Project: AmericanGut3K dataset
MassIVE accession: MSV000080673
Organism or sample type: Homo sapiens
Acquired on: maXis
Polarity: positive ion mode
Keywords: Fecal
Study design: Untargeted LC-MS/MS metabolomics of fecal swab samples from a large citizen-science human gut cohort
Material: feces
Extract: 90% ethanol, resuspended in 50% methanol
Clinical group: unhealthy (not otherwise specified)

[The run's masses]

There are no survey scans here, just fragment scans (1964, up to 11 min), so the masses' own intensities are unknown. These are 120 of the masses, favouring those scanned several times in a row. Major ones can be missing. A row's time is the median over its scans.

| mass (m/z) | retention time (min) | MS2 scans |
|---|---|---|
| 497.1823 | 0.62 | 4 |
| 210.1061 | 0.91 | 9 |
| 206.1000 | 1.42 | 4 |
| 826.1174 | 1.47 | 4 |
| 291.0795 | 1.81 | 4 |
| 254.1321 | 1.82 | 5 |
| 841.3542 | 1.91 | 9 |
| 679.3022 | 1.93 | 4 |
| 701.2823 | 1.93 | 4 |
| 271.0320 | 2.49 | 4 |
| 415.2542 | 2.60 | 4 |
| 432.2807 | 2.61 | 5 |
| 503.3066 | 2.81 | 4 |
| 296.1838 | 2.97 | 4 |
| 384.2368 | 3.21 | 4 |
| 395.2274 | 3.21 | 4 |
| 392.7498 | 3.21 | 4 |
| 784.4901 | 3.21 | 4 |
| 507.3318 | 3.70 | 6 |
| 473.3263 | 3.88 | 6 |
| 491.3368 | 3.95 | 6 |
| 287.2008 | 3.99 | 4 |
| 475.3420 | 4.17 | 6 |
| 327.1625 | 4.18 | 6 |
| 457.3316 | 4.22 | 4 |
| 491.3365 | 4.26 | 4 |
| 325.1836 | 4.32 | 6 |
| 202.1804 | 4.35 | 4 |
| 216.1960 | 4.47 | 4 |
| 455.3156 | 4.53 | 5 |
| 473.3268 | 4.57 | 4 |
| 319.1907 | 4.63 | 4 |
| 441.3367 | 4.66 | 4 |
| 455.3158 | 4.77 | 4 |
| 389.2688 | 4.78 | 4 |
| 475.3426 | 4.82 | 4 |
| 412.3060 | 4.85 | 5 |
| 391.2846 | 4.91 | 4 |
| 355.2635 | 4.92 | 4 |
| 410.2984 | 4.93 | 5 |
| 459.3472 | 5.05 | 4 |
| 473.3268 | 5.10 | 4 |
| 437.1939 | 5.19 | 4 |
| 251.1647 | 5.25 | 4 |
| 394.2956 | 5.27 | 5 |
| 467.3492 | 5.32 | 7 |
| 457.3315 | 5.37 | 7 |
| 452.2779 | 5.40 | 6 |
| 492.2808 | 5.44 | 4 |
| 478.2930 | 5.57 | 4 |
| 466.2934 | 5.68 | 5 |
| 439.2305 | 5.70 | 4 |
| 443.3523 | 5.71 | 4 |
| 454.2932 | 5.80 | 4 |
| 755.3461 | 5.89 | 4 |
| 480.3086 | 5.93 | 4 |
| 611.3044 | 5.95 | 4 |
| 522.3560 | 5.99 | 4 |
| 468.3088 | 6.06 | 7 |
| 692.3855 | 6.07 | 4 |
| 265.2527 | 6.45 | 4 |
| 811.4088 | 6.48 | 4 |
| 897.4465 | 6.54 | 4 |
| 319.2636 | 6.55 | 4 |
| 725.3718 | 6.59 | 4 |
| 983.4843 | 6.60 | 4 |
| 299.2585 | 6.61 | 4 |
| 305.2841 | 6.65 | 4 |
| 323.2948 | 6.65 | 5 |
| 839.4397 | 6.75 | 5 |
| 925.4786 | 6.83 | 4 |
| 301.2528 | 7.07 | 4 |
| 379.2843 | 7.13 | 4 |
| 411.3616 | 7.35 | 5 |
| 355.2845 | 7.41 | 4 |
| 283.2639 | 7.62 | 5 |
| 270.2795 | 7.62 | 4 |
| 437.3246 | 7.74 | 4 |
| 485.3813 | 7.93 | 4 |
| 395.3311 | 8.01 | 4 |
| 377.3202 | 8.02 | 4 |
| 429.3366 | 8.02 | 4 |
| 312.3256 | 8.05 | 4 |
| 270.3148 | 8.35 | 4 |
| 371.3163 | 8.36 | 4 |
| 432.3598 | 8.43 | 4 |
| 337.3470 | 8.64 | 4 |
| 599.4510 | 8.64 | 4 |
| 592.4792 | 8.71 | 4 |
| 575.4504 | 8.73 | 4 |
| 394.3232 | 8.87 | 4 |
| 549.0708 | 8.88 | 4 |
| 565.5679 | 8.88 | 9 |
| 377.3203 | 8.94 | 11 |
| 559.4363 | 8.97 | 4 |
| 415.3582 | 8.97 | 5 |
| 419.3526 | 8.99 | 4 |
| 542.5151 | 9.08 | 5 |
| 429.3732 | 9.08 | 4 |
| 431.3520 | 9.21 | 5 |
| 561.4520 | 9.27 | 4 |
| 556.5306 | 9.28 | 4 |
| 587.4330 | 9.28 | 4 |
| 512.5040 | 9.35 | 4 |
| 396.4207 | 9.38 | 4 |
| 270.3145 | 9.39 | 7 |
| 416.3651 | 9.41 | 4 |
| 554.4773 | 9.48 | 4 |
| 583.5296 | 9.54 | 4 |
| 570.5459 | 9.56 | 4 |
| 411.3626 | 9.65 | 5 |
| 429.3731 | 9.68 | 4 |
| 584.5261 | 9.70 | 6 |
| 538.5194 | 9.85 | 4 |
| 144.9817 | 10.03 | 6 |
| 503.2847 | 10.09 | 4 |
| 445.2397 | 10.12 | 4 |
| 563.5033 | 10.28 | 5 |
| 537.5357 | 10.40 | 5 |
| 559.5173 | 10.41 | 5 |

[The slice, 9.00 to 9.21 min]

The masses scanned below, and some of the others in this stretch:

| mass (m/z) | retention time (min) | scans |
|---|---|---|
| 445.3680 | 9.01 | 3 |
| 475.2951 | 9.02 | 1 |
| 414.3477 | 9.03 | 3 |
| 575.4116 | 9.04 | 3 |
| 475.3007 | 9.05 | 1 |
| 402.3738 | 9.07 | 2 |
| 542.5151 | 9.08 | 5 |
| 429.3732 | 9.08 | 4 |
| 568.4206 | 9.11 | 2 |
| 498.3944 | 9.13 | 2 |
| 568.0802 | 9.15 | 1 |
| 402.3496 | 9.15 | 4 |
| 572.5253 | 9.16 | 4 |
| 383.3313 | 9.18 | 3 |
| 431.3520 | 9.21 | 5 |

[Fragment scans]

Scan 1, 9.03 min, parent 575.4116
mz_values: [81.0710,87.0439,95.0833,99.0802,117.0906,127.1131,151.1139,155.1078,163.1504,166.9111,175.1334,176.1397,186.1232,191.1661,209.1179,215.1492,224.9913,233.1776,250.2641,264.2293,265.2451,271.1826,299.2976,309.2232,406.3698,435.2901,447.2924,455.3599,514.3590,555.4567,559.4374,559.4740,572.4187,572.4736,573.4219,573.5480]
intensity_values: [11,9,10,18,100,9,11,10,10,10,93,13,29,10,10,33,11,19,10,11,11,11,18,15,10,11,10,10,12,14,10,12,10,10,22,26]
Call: Fragments with one fitting formula: 87.0439 C4H7O2+. No confident formula. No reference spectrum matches.

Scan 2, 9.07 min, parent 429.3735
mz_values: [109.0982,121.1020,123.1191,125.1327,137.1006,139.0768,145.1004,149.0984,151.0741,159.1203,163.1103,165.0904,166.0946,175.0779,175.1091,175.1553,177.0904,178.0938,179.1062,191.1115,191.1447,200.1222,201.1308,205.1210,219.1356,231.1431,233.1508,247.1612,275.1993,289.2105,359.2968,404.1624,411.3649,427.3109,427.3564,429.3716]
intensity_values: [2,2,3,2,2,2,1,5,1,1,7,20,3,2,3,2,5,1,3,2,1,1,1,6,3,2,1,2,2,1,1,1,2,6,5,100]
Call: Composition C29H49O2+; not identified further.

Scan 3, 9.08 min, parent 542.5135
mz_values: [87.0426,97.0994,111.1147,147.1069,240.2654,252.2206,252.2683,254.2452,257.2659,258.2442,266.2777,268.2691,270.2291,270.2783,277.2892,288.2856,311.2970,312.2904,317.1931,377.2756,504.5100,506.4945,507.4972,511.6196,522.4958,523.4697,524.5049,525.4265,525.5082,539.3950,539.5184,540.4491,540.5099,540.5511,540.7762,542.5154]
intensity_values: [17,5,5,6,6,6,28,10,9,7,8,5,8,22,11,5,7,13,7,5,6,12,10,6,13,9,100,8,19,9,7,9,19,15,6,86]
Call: Likely formula C33H67NO4 ([M+H]+, ion C33H68NO4+). Likely class: Sphingolipids.
Peak assignments:
- 542.5154: precursor
- 524.5049: C33H66NO3+ (H2O lost)
- 506.4945: C33H64NO2+ (2 H2O lost)
- 312.2904: C19H38NO2+
- 277.2892: C20H37+
- 270.2783: C17H36NO+
- 258.2442: C15H32NO2+
- 252.2683: C17H34N+

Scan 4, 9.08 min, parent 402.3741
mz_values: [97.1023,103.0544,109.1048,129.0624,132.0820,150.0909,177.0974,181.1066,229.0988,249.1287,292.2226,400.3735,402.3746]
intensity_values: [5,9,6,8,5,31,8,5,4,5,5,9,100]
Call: Tentative composition C27H48NO+. This scan alone may not settle the call.

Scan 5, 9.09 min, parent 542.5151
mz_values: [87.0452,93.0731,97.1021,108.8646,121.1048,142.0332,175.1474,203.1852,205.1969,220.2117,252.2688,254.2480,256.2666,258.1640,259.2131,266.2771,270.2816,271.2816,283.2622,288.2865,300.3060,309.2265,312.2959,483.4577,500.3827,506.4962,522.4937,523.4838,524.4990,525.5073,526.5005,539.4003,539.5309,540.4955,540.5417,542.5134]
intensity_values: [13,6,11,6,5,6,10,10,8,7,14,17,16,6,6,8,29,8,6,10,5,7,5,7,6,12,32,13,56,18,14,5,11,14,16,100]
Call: Tentative composition C33H68NO4+. This scan alone may not settle the call.

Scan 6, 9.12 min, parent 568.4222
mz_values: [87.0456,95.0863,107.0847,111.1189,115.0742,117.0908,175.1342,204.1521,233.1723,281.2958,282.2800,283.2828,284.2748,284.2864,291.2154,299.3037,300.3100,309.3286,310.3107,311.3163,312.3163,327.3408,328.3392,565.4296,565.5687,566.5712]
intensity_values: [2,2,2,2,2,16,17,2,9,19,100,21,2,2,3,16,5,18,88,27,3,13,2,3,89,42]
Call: Tentative composition C32H58NO7+. This scan alone may not settle the call.

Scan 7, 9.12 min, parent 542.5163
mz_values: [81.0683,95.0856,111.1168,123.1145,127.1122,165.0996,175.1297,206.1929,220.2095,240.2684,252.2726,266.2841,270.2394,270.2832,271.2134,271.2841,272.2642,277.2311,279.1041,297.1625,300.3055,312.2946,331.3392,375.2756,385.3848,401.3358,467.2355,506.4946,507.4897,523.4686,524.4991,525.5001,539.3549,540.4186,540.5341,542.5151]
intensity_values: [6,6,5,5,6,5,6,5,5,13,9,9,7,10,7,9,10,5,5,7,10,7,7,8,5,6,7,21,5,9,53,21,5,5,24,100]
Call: Tentative composition C33H68NO4+.

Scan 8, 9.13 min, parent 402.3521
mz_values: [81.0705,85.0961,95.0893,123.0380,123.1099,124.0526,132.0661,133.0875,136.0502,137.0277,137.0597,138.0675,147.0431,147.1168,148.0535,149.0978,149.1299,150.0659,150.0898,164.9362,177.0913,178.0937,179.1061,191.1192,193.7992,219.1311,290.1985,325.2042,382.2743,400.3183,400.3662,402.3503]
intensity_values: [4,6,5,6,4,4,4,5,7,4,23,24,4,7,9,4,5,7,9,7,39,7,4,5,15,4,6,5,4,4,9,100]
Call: Fragments with one fitting formula: 147.1168 C11H15+, 132.0661 C5H10NO3+, 81.0705 C6H9+. No confident formula. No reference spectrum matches.

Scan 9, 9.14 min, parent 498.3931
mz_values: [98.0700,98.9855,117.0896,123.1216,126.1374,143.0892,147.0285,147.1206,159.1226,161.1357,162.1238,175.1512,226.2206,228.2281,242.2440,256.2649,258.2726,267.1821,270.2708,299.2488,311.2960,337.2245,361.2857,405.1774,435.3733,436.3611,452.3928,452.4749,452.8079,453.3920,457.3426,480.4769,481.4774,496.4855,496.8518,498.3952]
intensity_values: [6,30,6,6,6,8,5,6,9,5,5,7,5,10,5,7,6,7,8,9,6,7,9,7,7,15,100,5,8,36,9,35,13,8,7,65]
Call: Tentative composition C30H53NNaO3+. Another ion of the same compound would help confirm this.

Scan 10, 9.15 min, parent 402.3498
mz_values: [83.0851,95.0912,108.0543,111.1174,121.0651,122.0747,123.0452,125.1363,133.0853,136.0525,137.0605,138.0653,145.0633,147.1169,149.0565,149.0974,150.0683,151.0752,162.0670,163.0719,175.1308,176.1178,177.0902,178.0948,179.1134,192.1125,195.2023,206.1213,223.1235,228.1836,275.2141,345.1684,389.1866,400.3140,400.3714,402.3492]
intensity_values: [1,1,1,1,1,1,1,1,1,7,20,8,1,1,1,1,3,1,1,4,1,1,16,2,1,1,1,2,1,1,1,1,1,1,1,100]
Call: Fragments with one fitting formula: 137.0605 C8H9O2+, 83.0851 C6H11+. No confident formula. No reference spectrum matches.

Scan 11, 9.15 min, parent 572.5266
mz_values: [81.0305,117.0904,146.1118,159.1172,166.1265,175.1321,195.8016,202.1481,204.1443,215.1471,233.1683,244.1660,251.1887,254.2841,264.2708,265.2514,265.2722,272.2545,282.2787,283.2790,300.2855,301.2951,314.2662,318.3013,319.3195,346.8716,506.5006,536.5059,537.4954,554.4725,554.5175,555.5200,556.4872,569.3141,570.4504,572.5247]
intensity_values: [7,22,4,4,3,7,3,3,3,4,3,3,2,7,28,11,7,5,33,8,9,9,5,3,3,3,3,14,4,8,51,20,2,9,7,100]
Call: Likely formula C34H69NO5 ([M+H]+, ion C34H70NO5+). Likely class: Sphingolipids.
Peak assignments:
- 572.5247: precursor
- 554.5175: C34H68NO4+ (H2O lost)
- 536.5059: C34H66NO3+ (2 H2O lost)
- 318.3013: C18H40NO3+
- 282.2787: C18H36NO+
- 265.2514: C18H33O+
- 254.2841: C17H36N+
- 175.1321: C9H19O3+
- 159.1172: C12H15+
- 117.0904: C6H13O2+

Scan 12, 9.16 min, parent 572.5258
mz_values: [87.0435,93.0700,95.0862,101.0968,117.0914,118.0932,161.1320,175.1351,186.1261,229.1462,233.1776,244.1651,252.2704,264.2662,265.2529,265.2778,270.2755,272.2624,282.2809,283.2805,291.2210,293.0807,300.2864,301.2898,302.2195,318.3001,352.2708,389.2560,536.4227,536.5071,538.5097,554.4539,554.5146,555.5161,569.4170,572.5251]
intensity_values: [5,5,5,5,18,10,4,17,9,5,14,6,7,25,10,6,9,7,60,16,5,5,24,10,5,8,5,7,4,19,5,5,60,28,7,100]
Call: Composition C34H70NO5+; not identified further. This scan alone may not settle the call.

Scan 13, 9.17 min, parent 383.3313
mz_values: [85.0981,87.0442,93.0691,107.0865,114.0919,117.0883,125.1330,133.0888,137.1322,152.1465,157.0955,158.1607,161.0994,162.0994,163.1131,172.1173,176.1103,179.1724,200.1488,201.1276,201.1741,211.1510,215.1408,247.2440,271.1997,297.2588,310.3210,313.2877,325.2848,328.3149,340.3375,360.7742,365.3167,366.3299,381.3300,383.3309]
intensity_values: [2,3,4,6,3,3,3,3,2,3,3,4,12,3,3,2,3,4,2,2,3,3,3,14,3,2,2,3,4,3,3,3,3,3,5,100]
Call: Tentative composition C27H43O+.

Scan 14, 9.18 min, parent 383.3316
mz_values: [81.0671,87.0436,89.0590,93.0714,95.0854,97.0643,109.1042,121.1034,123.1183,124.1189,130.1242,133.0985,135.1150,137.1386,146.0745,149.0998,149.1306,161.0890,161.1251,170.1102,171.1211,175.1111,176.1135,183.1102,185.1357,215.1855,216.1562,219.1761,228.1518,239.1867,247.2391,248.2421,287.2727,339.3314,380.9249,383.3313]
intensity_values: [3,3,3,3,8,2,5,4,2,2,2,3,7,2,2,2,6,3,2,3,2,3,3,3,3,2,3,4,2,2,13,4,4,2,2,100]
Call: Tentative composition C27H43O+.

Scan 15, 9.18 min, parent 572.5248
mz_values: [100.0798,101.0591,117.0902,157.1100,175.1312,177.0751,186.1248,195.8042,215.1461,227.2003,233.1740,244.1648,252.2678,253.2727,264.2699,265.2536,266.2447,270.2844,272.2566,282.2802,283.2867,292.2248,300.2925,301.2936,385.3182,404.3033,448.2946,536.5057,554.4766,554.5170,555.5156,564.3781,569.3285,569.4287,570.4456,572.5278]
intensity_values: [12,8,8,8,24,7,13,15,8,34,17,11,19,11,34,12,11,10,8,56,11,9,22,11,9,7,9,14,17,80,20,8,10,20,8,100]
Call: Tentatively the lipid Cer 34:0;O4 (C34H69NO5, [M+H]+).
Peak assignments:
- 572.5278: precursor
- 554.5170: C34H68NO4+ (H2O lost)
- 536.5057: C34H66NO3+ (2 H2O lost)
- 282.2802: C18H36NO+
- 272.2566: C16H34NO2+
- 265.2536: C18H33O+
- 264.2699: C18H34N+
- 252.2678: C17H34N+
- 233.1740: C12H25O4+
- 227.2003: C14H27O2+
- 177.0751: C7H13O5+
- 117.0902: C6H13O2+
- 101.0591: C5H9O2+

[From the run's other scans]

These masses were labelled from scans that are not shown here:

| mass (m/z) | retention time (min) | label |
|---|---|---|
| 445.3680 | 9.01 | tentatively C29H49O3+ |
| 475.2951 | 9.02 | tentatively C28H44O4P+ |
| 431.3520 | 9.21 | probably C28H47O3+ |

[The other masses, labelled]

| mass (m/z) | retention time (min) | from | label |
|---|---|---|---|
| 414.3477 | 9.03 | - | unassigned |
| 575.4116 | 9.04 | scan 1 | unassigned |
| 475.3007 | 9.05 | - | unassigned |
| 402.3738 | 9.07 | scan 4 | tentatively C27H48NO+ |
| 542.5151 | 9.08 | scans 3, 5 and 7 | probably C33H67NO4 [M+H]+ |
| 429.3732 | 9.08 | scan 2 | probably C29H49O2+ |
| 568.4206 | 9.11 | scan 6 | tentatively C32H58NO7+ |
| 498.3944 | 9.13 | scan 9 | tentatively C30H53NNaO3+ |
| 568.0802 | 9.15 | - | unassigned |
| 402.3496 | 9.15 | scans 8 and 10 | unassigned |
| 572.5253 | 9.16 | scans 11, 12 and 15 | tentatively Cer 34:0;O4, C34H69NO5 [M+H]+ |
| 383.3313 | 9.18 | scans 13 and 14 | tentatively C27H43O+ |